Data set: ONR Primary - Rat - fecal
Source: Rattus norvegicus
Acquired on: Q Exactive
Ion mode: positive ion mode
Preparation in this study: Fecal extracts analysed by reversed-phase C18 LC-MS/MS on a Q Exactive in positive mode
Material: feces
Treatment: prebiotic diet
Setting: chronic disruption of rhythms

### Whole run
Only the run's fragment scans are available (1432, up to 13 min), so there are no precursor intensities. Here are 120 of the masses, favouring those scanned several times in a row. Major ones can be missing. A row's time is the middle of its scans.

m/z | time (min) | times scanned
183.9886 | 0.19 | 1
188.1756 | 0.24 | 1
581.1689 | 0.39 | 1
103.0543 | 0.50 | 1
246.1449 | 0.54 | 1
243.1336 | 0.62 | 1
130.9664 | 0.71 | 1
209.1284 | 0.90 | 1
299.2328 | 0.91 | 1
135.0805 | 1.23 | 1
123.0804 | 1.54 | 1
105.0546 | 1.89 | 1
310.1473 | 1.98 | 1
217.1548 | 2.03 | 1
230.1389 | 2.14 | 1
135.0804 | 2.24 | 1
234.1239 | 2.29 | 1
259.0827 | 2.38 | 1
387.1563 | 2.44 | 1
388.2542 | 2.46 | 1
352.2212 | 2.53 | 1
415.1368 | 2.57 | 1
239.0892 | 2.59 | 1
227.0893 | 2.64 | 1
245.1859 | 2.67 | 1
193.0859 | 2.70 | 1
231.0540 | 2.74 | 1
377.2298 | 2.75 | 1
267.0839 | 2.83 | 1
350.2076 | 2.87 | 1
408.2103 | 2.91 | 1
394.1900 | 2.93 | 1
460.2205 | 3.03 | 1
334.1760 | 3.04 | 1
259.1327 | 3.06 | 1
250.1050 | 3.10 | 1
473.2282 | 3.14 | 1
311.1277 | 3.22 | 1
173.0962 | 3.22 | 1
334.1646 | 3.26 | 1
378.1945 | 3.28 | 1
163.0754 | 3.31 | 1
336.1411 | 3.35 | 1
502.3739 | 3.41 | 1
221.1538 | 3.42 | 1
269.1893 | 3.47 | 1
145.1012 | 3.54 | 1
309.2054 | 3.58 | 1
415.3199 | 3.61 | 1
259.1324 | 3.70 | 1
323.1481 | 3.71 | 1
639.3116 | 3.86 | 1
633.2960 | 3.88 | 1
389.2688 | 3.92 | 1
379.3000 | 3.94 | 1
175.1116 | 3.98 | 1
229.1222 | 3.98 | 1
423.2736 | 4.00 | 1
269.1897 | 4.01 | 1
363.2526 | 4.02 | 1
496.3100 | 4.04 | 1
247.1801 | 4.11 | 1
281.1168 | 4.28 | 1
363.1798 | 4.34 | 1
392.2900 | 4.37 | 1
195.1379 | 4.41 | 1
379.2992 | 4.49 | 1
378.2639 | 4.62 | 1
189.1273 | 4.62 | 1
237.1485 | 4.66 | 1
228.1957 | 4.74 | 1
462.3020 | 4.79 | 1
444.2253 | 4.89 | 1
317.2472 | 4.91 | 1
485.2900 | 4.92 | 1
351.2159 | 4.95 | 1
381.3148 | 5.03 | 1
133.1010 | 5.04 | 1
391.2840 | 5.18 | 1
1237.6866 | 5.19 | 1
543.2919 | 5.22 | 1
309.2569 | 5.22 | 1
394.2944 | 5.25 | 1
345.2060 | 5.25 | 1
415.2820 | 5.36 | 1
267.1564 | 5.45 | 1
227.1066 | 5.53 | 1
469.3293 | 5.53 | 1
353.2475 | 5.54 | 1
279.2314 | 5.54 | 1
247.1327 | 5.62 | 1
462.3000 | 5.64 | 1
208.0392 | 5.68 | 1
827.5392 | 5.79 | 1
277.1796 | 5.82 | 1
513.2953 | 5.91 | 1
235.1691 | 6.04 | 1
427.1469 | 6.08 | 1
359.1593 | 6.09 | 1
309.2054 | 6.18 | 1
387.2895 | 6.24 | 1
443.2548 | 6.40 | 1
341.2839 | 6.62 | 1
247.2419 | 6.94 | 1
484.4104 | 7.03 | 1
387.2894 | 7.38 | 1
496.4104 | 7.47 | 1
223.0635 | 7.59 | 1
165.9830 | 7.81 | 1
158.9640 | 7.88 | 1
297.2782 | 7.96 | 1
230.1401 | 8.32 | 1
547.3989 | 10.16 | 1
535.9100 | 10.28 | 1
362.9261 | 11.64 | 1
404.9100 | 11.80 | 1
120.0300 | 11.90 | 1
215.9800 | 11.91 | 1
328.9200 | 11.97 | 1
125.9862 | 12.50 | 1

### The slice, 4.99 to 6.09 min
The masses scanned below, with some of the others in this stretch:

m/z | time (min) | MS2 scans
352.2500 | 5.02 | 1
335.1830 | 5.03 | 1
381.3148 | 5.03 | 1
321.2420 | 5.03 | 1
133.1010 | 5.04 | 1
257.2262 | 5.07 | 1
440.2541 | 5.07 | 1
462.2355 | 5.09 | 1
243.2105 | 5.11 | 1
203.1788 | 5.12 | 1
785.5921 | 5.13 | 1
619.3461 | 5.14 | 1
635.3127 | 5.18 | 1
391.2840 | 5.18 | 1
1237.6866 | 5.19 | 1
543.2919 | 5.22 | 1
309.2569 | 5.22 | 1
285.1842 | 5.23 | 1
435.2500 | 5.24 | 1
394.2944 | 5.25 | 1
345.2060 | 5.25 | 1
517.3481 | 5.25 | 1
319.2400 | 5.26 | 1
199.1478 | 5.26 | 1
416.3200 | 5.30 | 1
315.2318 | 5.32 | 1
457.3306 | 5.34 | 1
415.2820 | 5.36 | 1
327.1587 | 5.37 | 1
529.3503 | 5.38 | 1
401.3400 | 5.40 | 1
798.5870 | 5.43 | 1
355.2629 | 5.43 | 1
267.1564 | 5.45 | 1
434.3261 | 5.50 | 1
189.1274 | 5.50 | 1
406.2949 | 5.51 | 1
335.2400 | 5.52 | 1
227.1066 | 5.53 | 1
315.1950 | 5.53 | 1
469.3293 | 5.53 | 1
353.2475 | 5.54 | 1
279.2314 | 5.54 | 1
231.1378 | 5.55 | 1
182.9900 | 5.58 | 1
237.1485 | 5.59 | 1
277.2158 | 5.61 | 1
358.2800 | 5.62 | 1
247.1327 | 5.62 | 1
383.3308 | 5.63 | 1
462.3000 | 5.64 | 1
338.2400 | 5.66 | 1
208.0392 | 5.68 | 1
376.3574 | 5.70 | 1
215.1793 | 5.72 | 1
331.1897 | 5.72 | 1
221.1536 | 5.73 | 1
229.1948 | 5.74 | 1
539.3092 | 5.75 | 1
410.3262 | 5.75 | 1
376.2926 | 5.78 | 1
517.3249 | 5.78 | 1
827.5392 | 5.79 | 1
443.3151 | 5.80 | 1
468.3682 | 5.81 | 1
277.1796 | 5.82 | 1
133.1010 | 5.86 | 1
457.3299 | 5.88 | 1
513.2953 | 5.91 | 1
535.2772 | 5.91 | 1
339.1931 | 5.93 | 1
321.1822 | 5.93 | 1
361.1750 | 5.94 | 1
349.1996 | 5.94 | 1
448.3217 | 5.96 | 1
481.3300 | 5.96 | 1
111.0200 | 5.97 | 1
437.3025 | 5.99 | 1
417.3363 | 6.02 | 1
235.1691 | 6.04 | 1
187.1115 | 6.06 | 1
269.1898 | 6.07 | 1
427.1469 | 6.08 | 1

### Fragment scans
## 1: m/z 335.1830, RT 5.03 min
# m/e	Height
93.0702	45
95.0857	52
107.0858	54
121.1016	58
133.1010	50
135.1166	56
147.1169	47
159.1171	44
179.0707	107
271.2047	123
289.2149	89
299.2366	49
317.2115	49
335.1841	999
Tentative composition C17H28NaO5+. Confidence 0.66.
Fragment ions: 93.0702 C7H9+; 95.0857 C7H11+; 107.0858 C8H11+; 121.1016 C9H13+; 133.1010 C10H13+; 135.1166 C10H15+; 147.1169 C11H15+ loss of C6H13NaO5; 159.1171 C12H15+; 179.0707 C10H11O3+; 335.1841 C17H28NaO5+ precursor

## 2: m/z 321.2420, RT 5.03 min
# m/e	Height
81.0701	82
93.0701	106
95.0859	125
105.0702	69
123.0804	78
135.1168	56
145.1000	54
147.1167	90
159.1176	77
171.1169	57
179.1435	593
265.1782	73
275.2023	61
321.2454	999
Ranked ion formulas (unconfirmed): C20H33O3+ 0.89. If C20H33O3+: fragment formulas: 179.1435 C12H19O+, 171.1169 C13H15+, 159.1176 C12H15+, 147.1167 C11H15+, 135.1168 C10H15+, 123.0804 C8H11O+, 105.0702 C8H9+, 95.0859 C7H11+, 93.0701 C7H9+, 81.0701 C6H9+. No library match. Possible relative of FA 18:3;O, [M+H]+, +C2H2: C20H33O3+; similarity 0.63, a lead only.

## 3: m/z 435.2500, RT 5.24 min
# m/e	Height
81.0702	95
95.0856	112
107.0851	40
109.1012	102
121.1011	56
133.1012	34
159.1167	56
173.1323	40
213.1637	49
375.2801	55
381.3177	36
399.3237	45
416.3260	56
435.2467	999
Low-mass fragments fit 173.1323 C13H17+, 159.1167 C12H15+, 133.1012 C10H13+, 121.1011 C9H13+, 109.1012 C8H13+, 107.0851 C8H11+, 95.0856 C7H11+, 81.0702 C6H9+. Ranked ion formulas (unconfirmed): C21H40O7P+ 0.45. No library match.

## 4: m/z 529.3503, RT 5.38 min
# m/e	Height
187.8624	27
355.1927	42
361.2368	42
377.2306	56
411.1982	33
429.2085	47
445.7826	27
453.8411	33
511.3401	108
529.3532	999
Tentative composition C30H50NaO6+.

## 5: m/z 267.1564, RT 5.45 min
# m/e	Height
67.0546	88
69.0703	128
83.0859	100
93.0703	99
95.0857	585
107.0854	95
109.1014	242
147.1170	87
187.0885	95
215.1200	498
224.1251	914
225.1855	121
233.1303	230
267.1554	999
Tentative composition C13H24NaO4+. This ion alone may not settle the call.

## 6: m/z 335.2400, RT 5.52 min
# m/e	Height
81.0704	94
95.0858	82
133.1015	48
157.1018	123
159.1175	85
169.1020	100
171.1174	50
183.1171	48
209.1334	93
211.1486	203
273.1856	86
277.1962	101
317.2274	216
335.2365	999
Low-mass fragments fit 159.1175 C12H15+, 133.1015 C10H13+, 95.0858 C7H11+, 81.0704 C6H9+. No confident formula. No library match.

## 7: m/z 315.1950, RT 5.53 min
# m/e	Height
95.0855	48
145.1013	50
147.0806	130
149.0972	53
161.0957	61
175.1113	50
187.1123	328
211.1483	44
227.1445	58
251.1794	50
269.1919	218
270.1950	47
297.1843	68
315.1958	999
[M+H]+ of C20H26O3; a weak lead is CC(C)c1ccc2c(c1)C(=O)CC1C(C)(C(=O)O)CCCC21C or something close to it. Confidence 0.56. Likely class: Prenol lipids.
Chance of each structure for C20H26O3 [M+H]+: CC(C)c1ccc2c(c1)C(=O)CC1C(C)(C(=O)O)CCCC21C (0.45); CC(C)c1ccc2c(c1)C(=O)CC1C(C)(OC=O)CCCC21C (0.08); 12-Oxograndiflorenic acid, C=C1CC23CCC4C(C)(C(=O)O)CCCC4(C)C2=CC(=O)C1C3 (0.06); CC(C)c1ccc2c(c1)CC(=O)C1C(C)(C(=O)O)CCCC21C (0.05); CC(C)c1ccc2c(c1)C(=O)CC1(C)C(C(=O)O)CCCC21C (0.04); something else (0.32)
Fragment ions: 95.0855 C7H11+; 145.1013 C11H13+ loss of C9H14O3; 147.0806 C10H11O+ loss of C10H16O2; 149.0972 C10H13O+ loss of C10H14O2; 161.0957 C11H13O+ loss of C9H14O2; 175.1113 C12H15O+ loss of C8H12O2; 187.1123 C13H15O+ loss of C7H12O2; 211.1483 C16H19+ loss of C4H8O3; 251.1794 C19H23+ loss of CH2O2 + H2O; 297.1843 C20H25O2+ loss of H2O; 315.1958 C20H27O3+ precursor

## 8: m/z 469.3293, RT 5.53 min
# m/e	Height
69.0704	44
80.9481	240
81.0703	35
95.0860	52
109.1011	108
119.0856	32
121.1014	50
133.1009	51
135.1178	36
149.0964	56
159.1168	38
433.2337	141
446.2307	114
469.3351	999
Low-mass fragments fit 159.1168 C12H15+, 149.0964 C10H13O+, 133.1009 C10H13+, 121.1014 C9H13+, 119.0856 C9H11+, 109.1011 C8H13+, 95.0860 C7H11+, 81.0703 C6H9+, 69.0704 C5H9+. No confident formula. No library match.

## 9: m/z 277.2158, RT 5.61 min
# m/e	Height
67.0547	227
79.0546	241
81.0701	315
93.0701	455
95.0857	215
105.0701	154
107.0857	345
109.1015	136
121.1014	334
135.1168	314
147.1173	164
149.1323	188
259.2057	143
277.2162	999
Ion formula C18H29O2+; adduct and structure open. Confidence 1.00.
Fragment ions: 67.0547 C5H7+; 79.0546 C6H7+ loss of C12H22O2; 81.0701 C6H9+ loss of C12H20O2; 93.0701 C7H9+ loss of C11H20O2; 95.0857 C7H11+ loss of C11H18O2; 105.0701 C8H9+ loss of C10H20O2; 107.0857 C8H11+ loss of C10H18O2; 109.1015 C8H13+ loss of C10H16O2; 121.1014 C9H13+ loss of C9H16O2; 135.1168 C10H15+ loss of C8H14O2; 147.1173 C11H15+ loss of C7H14O2; 149.1323 C11H17+ loss of C7H12O2; 259.2057 C18H27O+ loss of H2O; 277.2162 C18H29O2+ precursor

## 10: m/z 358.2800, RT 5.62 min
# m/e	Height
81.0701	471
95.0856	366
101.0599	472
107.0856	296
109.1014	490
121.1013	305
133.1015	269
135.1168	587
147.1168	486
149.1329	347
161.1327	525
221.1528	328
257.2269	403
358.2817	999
Low-mass fragments fit 149.1329 C11H17+, 147.1168 C11H15+, 135.1168 C10H15+, 133.1015 C10H13+, 121.1013 C9H13+, 109.1014 C8H13+, 107.0856 C8H11+, 101.0599 C5H9O2+, 95.0856 C7H11+, 81.0701 C6H9+. No confident formula. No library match.

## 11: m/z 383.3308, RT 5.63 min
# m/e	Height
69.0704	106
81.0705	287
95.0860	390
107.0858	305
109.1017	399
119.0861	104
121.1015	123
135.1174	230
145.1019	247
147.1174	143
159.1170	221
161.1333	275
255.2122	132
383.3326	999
Ion formula C27H43O+; adduct and structure open. Confidence 1.00.
Fragment ions: 69.0704 C5H9+; 81.0705 C6H9+; 95.0860 C7H11+; 107.0858 C8H11+; 109.1017 C8H13+; 119.0861 C9H11+; 121.1015 C9H13+; 135.1174 C10H15+; 145.1019 C11H13+; 147.1174 C11H15+; 159.1170 C12H15+; 161.1333 C12H17+; 383.3326 C27H43O+ precursor

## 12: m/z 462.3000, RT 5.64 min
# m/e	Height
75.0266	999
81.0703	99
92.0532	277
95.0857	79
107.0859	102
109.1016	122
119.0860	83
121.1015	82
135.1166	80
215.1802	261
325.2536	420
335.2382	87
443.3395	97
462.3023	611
Low-mass fragments fit 135.1166 C10H15+, 121.1015 C9H13+, 119.0860 C9H11+, 109.1016 C8H13+, 107.0859 C8H11+, 95.0857 C7H11+, 81.0703 C6H9+. No confident formula. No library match.

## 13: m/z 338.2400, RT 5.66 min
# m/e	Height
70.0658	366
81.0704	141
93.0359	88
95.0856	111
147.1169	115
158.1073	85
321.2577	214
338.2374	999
Low-mass fragments fit 95.0856 C7H11+, 81.0704 C6H9+, 70.0658 C4H8N+. Commonly read as 70.0658 (proline immonium), though other structures fit. No confident formula. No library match.

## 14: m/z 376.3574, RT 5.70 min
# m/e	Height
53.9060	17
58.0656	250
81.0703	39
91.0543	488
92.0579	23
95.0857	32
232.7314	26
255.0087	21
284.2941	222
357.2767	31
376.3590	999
Ion C25H46NO+, likely [M]+ of C25H46NO; structure open. Confidence 0.96. Likely class: Benzene and substituted derivatives.
Chance of each structure for C25H46NO [M]+: C[N+](C)(CCCCCCCCCCCCCCCCO)Cc1ccccc1 (in silico) (0.18); something else (0.82)
Fragment ions: 58.0656 C3H8N+; 81.0703 C6H9+; 91.0543 C7H7+; 95.0857 C7H11+; 284.2941 C18H38NO+ loss of C7H8; 376.3590 C25H46NO+ precursor

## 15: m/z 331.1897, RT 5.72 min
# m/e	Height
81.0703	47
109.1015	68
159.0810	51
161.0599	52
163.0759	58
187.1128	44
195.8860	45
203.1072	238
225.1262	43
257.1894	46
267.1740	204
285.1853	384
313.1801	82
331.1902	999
Ion C20H27O4+, likely [M+H]+ of C20H26O4; structure open. Confidence 0.74. Likely class: Prenol lipids.
Chance of each structure for C20H26O4 [M+H]+: 15-Hydroxy-7-oxodehydroabietic acid, CC(C)(O)c1ccc2c(c1)C(=O)CC1C(C)(C(=O)O)CCCC21C (0.27); CC(C)C1=CC(=O)C2=C(CCC3C(C)(C(=O)O)CCCC23C)C1=O (0.08); C=C1C(=O)C23CCC4C(C)(C(=O)O)CCCC4(C)C2=CCC1(O)C3 (0.07); CC(CO)c1ccc2c(c1)C(=O)CC1C(C)(C(=O)O)CCCC21C (in silico) (0.03); something else (0.55)
Fragment ions: 81.0703 C6H9+; 109.1015 C8H13+; 159.0810 C11H11O+ loss of C9H16O3; 161.0599 C10H9O2+ loss of C10H18O2; 163.0759 C10H11O2+ loss of C10H16O2; 187.1128 C13H15O+ loss of C7H12O3; 203.1072 C13H15O2+ loss of C7H12O2; 257.1894 C18H25O+ loss of C2H2O3; 267.1740 C19H23O+ loss of CH2O2 + H2O; 285.1853 C19H25O2+ loss of CH2O2; 313.1801 C20H25O3+ loss of H2O; 331.1902 C20H27O4+ precursor

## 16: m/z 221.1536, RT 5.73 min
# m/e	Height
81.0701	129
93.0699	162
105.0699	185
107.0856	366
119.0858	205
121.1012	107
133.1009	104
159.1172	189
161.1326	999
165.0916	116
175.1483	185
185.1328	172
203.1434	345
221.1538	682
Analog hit: Walleminone | C=C1CC(O)C(O)C(C)C(=O)CC2C1CC2(C)C | [M+H-H2O]+ | delta -14.0157 | -CH2. Ion formula C14H21O2+. The formula is firmer than the structure.
Fragment ions: 81.0701 C6H9+ loss of C8H12O2; 93.0699 C7H9+ loss of C7H12O2; 105.0699 C8H9+ loss of C6H12O2; 107.0856 C8H11+ loss of C6H10O2; 119.0858 C9H11+ loss of C5H10O2; 121.1012 C9H13+ loss of C5H8O2; 133.1009 C10H13+ loss of C4H8O2; 159.1172 C12H15+ loss of C2H6O2; 161.1326 C12H17+ loss of C2H4O2; 165.0916 C10H13O2+ loss of C4H8; 175.1483 C13H19+ loss of CH2O2; 185.1328 C14H17+ loss of 2 H2O; 203.1434 C14H19O+ loss of H2O; 221.1538 C14H21O2+ precursor

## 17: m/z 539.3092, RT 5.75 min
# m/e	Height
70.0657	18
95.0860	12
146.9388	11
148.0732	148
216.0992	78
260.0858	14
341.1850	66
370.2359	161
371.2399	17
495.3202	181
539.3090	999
Ion C29H44N2NaO6+, likely [M+Na]+ of C29H44N2O6; structure open. Confidence 0.77.
Fragment ions: 70.0657 C4H8N+; 95.0860 C7H11+; 148.0732 C7H11NNaO+; 216.0992 C11H15NNaO2+; 370.2359 C21H33NNaO3+ loss of C8H11NO3; 495.3202 C28H44N2NaO4+ loss of CO2; 539.3090 C29H44N2NaO6+ precursor

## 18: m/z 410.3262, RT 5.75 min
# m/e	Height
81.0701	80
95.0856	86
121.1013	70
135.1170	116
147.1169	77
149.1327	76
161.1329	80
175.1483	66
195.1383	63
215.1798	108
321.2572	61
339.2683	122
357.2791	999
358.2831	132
[M+NH4]+, C24H40O4, CC(CCC(=O)O)C1CCC2C3CCC4CC(O)CCC4(C)C3CC(O)C12C, Deoxycholic acid [level 2] Ambiguous: ChenoDeoxyCholic acid (CC(CCC(=O)O)C1CCC2C3C(O)CC4CC(O)CCC4(C)C3CCC12C) fits too. Compound class: Steroids and steroid derivatives.
Fragment ions: 81.0701 C6H9+; 95.0856 C7H11+; 121.1013 C9H13+; 135.1170 C10H15+; 147.1169 C11H15+; 149.1327 C11H17+; 161.1329 C12H17+; 175.1483 C13H19+; 195.1383 C12H19O2+; 215.1798 C16H23+; 321.2572 C24H33+; 339.2683 C24H35O+; 357.2791 C24H37O2+ loss of 2 H2O + NH3

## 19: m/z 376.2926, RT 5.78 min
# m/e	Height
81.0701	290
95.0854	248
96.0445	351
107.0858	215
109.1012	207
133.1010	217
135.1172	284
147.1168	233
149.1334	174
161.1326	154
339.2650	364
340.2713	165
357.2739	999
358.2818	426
Neutral losses: H2O to 358.2818, 2 H2O to 340.2713. Low-mass fragments fit 161.1326 C12H17+, 147.1168 C11H15+, 135.1172 C10H15+, 133.1010 C10H13+, 109.1012 C8H13+, 107.0858 C8H11+, 96.0445 C5H6NO+, 95.0854 C7H11+, 81.0701 C6H9+. No confident formula. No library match.

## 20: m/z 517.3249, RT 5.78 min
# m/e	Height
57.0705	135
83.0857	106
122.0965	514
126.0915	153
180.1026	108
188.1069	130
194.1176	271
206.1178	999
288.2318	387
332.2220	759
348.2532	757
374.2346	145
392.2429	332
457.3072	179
Tentative composition C29H45N2O6+. Confidence 0.78.
Fragment ions: 57.0705 C4H9+; 83.0857 C6H11+; 122.0965 C8H12N+; 126.0915 C7H12NO+; 180.1026 C10H14NO2+; 188.1069 C12H14NO+; 194.1176 C11H16NO2+; 206.1178 C12H16NO2+; 288.2318 C19H30NO+; 332.2220 C20H30NO3+ loss of C9H15NO3; 348.2532 C21H34NO3+ loss of C8H11NO3; 374.2346 C22H32NO4+ loss of C7H13NO2; 392.2429 C22H34NO5+ loss of C7H11NO; 457.3072 C27H41N2O4+ loss of C2H4O2

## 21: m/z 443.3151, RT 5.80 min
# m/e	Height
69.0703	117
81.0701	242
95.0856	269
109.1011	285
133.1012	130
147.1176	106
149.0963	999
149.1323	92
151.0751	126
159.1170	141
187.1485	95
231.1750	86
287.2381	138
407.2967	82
Ion formula C28H43O4+; adduct and structure open. Confidence 0.99.
Fragment ions: 69.0703 C5H9+; 81.0701 C6H9+; 95.0856 C7H11+; 109.1011 C8H13+; 133.1012 C10H13+; 147.1176 C11H15+; 149.0963 C10H13O+; 149.1323 C11H17+; 151.0751 C9H11O2+; 159.1170 C12H15+; 187.1485 C14H19+; 231.1750 C16H23O+; 287.2381 C20H31O+ loss of C8H12O3; 407.2967 C28H39O2+ loss of 2 H2O

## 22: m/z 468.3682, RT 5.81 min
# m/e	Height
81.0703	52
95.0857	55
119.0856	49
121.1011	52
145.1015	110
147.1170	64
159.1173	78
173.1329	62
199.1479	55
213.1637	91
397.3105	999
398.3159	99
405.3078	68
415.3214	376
Level 2: trihydroxycholestanoic acid | C27H46O5 | [M+NH4]+ | CC(CCCC(C)C1CCC2C3C(O)CC4CC(O)CCC4(C)C3CC(O)C12C)C(=O)O Regioisomers cannot be ruled out by MS2. Belongs to Lipids and lipid-like molecules > Steroids and steroid derivatives.
Fragment ions: 81.0703 C6H9+; 95.0857 C7H11+; 119.0856 C9H11+; 121.1011 C9H13+; 145.1015 C11H13+; 147.1170 C11H15+; 159.1173 C12H15+; 173.1329 C13H17+; 199.1479 C15H19+; 213.1637 C16H21+; 397.3105 C27H41O2+; 415.3214 C27H43O3+ loss of 2 H2O + NH3

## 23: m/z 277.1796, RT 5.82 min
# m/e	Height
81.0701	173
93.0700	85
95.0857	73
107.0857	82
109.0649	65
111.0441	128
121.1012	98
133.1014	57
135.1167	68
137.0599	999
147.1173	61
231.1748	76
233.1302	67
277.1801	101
Ion formula C17H25O3+; adduct and structure open. Confidence 1.00.
Fragment ions: 81.0701 C6H9+ loss of C11H16O3; 93.0700 C7H9+ loss of C10H16O3; 95.0857 C7H11+ loss of C10H14O3; 107.0857 C8H11+ loss of C9H14O3; 109.0649 C7H9O+ loss of C10H16O2; 111.0441 C6H7O2+ loss of C11H18O; 121.1012 C9H13+ loss of C8H12O3; 133.1014 C10H13+ loss of C7H12O3; 135.1167 C10H15+ loss of C7H10O3; 137.0599 C8H9O2+ loss of C9H16O; 147.1173 C11H15+ loss of C6H10O3; 231.1748 C16H23O+ loss of CH2O2; 277.1801 C17H25O3+ precursor

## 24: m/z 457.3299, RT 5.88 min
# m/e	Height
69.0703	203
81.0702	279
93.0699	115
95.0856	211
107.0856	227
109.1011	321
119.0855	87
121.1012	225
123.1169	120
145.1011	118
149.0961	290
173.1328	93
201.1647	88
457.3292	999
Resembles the [M+H]+ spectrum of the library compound (COC(=O)C1(C)CCC2(C)CCC3(C)C(=C2C1)CC(=O)C1C2(C)CCC(O)C(C)(C)C2CCC13C, m/z 485.3625); the precursor differs by -C2H4. Formula C29H44O4, [M+H]+. Treat the relationship as a lead only.
Fragment ions: 69.0703 C5H9+; 81.0702 C6H9+; 93.0699 C7H9+; 95.0856 C7H11+; 107.0856 C8H11+; 109.1011 C8H13+; 119.0855 C9H11+; 121.1012 C9H13+; 123.1169 C9H15+; 145.1011 C11H13+; 149.0961 C10H13O+; 173.1328 C13H17+; 457.3292 C29H45O4+ precursor

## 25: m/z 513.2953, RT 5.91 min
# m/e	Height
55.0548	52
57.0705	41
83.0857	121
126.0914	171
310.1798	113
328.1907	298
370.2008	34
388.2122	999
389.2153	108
Ion C29H41N2O6+, likely [M+H]+ of C29H40N2O6; structure open. Confidence 0.82.
Fragment ions: 55.0548 C4H7+; 57.0705 C4H9+; 83.0857 C6H11+; 126.0914 C7H12NO+; 310.1798 C20H24NO2+; 328.1907 C20H26NO3+ loss of C9H15NO3; 388.2122 C22H30NO5+ loss of C7H11NO

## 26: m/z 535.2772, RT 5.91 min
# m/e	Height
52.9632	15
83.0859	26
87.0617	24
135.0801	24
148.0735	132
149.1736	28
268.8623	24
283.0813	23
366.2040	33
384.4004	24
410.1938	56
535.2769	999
Elutes with scan 25, and the two masses fit one molecule, C29H40N2O6, as [M+H]+ there and [M+Na]+ here. The ion is then C29H40N2NaO6+.
Fragment ions: 83.0859 C6H11+; 135.0801 C9H11O+; 148.0735 C7H11NNaO+; 283.0813 C14H14NNaO4+•; 366.2040 C21H29NNaO3+ loss of C8H11NO3; 410.1938 C22H29NNaO5+ loss of C7H11NO; 535.2769 C29H40N2NaO6+ precursor

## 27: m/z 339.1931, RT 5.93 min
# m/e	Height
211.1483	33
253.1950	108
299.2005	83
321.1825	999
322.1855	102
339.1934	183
Ion C20H28NaO3+, likely [M+Na]+ of C20H28O3; structure open. Confidence 0.92.
Chance of each structure for C20H28O3 [M+Na]+: CC(C)(O)c1ccc2c(c1)CCC1C(C)(C(=O)O)CCCC21C (0.47); CC(C)c1ccc2c(c1)C(O)CC1C(C)(C(=O)O)CCCC21C (0.10); something else (0.43)
Fragment ions: 253.1950 C19H25+ loss of CH3NaO3; 299.2005 C20H27O2+ loss of HNaO; 321.1825 C20H26NaO2+ loss of H2O; 339.1934 C20H28NaO3+ precursor

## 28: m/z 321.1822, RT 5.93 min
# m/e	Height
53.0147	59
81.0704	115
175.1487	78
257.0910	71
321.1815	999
Ion formula C20H26NaO2+; adduct and structure open. This ion alone may not settle the call. Confidence 0.90.
Fragment ions: 81.0704 C6H9+; 175.1487 C13H19+ loss of C7H7NaO2; 321.1815 C20H26NaO2+ precursor

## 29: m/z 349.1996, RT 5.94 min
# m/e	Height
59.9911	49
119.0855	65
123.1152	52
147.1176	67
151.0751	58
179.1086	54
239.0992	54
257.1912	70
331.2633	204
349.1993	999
Low-mass fragments fit 147.1176 C11H15+, 119.0855 C9H11+. No confident formula. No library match.

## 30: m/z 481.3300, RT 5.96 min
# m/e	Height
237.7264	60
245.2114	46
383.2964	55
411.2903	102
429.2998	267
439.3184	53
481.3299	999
Tentative composition C29H46NaO4+. This ion alone may not settle the call. Confidence 0.54.
Fragment ions: 245.2114 C14H29O3+; 383.2964 C26H39O2+ loss of C3H7NaO2; 411.2903 C27H39O3+; 439.3184 C27H44NaO3+ loss of C2H2O; 481.3299 C29H46NaO4+ precursor

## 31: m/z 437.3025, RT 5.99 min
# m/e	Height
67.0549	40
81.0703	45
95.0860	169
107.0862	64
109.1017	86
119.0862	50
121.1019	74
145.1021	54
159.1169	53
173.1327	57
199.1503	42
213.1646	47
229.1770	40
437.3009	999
Tentative composition C27H42NaO3+. Confidence 0.74.
Chance of each structure for C27H42O3 [M+Na]+: delta7-Dafachronic acid, CC(CCCC(C)C1CCC2C3=CCC4CC(=O)CCC4(C)C3CCC21C)C(=O)O (0.07); Delta4-dafachronate, CC(CCCC(C)C1CCC2C3CCC4=CC(=O)CCC4(C)C3CCC12C)C(=O)O (0.06); 20S-Hydroxycholest-4-en-3,16-dione, CC(C)CCCC(C)(O)C1C(=O)CC2C3CCC4=CC(=O)CCC4(C)C3CCC21C (0.04); something else (0.83)
Fragment ions: 67.0549 C5H7+; 81.0703 C6H9+; 95.0860 C7H11+; 107.0862 C8H11+; 109.1017 C8H13+; 119.0862 C9H11+; 121.1019 C9H13+; 145.1021 C11H13+; 159.1169 C12H15+; 173.1327 C13H17+; 213.1646 C16H21+; 437.3009 C27H42NaO3+ precursor

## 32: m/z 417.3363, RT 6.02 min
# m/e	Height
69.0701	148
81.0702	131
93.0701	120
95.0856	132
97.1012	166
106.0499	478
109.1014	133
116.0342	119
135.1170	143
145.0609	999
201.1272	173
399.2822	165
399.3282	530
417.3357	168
Ion formula C27H45O3+; adduct and structure open.

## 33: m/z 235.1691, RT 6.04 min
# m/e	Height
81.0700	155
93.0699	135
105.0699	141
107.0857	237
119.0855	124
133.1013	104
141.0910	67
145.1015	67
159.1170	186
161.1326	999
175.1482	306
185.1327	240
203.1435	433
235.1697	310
Ion formula C15H23O2+; adduct and structure open. Confidence 1.00.
Fragment ions: 81.0700 C6H9+ loss of C9H14O2; 93.0699 C7H9+ loss of C8H14O2; 105.0699 C8H9+ loss of C7H14O2; 107.0857 C8H11+ loss of C7H12O2; 119.0855 C9H11+ loss of C6H12O2; 133.1013 C10H13+ loss of C5H10O2; 141.0910 C8H13O2+ loss of C7H10; 145.1015 C11H13+ loss of C4H10O2; 159.1170 C12H15+ loss of C3H8O2; 161.1326 C12H17+ loss of C3H6O2; 175.1482 C13H19+ loss of C2H4O2; 185.1327 C14H17+; 203.1435 C14H19O+ loss of CH4O; 235.1697 C15H23O2+ precursor

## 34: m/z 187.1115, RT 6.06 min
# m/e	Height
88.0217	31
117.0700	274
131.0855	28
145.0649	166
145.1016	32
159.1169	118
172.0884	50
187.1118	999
Ion formula C13H15O+; adduct and structure open. Confidence 1.00.
Fragment ions: 117.0700 C9H9+ loss of C4H6O; 131.0855 C10H11+ loss of C3H4O; 145.0649 C10H9O+ loss of C3H6; 145.1016 C11H13+ loss of C2H2O; 159.1169 C12H15+ loss of CO; 172.0884 C12H12O+•; 187.1118 C13H15O+ precursor

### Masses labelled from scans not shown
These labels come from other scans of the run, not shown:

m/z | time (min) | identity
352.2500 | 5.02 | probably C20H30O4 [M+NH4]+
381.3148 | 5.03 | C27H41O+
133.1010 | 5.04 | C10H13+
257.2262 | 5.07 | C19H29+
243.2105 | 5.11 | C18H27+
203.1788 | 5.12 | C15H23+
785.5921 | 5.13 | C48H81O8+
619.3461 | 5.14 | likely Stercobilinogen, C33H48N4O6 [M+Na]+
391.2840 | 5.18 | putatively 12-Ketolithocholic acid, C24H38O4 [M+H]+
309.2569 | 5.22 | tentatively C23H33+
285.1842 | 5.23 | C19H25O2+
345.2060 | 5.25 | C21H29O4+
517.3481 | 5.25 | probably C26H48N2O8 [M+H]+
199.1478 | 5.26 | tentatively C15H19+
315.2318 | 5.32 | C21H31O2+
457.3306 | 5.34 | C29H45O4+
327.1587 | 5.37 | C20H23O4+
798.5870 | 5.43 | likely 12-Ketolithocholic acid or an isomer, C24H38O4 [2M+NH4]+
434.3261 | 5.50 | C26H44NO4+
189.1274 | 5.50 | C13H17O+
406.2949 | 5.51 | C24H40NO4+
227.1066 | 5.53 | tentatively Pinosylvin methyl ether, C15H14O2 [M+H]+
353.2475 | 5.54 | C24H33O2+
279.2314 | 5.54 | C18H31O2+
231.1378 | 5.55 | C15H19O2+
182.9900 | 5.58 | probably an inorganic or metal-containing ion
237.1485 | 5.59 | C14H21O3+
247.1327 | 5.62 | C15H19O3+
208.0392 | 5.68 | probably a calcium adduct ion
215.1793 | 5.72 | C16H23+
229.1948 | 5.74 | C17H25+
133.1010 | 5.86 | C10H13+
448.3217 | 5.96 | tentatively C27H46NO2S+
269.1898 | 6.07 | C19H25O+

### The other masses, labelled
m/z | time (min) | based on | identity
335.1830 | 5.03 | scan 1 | tentatively C17H28NaO5+
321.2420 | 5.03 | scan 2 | no label
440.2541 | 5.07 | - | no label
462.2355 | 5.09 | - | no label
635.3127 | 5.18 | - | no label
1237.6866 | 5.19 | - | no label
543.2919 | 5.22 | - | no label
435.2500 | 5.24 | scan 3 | no label
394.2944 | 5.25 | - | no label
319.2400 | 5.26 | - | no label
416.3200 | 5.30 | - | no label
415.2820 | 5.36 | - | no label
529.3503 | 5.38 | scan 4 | tentatively C30H50NaO6+
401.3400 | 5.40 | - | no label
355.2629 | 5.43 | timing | probably [M+H-2H2O]+ of the molecule that gives 798.5870 (likely 12-Ketolithocholic acid or an isomer)
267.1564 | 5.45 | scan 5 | tentatively C13H24NaO4+
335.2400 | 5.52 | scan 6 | no label
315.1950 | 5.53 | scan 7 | tentatively CC(C)c1ccc2c(c1)C(=O)CC1C(C)(C(=O)O)CCCC21C or an isomer, C20H26O3 [M+H]+
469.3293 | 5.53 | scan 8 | no label
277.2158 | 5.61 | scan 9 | C18H29O2+
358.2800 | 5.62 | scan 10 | no label
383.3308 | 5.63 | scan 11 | C27H43O+
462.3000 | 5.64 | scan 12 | no label
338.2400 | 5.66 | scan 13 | no label
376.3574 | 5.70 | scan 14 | probably C25H46NO [M]+
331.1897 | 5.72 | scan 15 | probably C20H26O4 [M+H]+
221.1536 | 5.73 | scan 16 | C14H21O2+
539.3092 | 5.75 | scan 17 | probably C29H44N2O6 [M+Na]+
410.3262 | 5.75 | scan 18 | putatively Deoxycholic acid or an isomer, C24H40O4 [M+NH4]+
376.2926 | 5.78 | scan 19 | no label
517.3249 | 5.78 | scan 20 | tentatively C29H45N2O6+
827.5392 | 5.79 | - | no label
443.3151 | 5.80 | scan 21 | C28H43O4+
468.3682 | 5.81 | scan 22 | putatively trihydroxycholestanoic acid, C27H46O5 [M+NH4]+
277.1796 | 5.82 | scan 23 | C17H25O3+
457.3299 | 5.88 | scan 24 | probably C29H44O4 [M+H]+
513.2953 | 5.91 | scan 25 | probably C29H40N2O6 [M+H]+
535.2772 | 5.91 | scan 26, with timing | probably [M+Na]+ of the molecule that gives 513.2953 (C29H40N2O6)
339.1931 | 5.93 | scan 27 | probably C20H28O3 [M+Na]+
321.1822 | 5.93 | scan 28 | probably C20H26NaO2+
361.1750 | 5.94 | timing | probably [M+2Na-H]+ of the molecule that gives 339.1931 (C20H28O3)
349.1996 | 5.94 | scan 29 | no label
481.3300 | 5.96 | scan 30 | tentatively C29H46NaO4+
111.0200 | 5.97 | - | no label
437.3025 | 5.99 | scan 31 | tentatively C27H42NaO3+
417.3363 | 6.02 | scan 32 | probably C27H45O3+
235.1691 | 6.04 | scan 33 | C15H23O2+
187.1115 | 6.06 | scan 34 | C13H15O+
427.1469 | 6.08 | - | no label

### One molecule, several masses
- At 5.43 min, 2 masses probably come from one molecule, likely 12-Ketolithocholic acid or an isomer (C24H38O4): 798.5870 [2M+NH4]+ and 355.2629 [M+H-2H2O]+.
- At 5.91 min, 2 masses probably come from one molecule, C29H40N2O6: 513.2953 [M+H]+ and 535.2772 [M+Na]+.
- At 5.93 min, 2 masses probably come from one molecule, C20H28O3: 339.1931 [M+Na]+ and 361.1750 [M+2Na-H]+.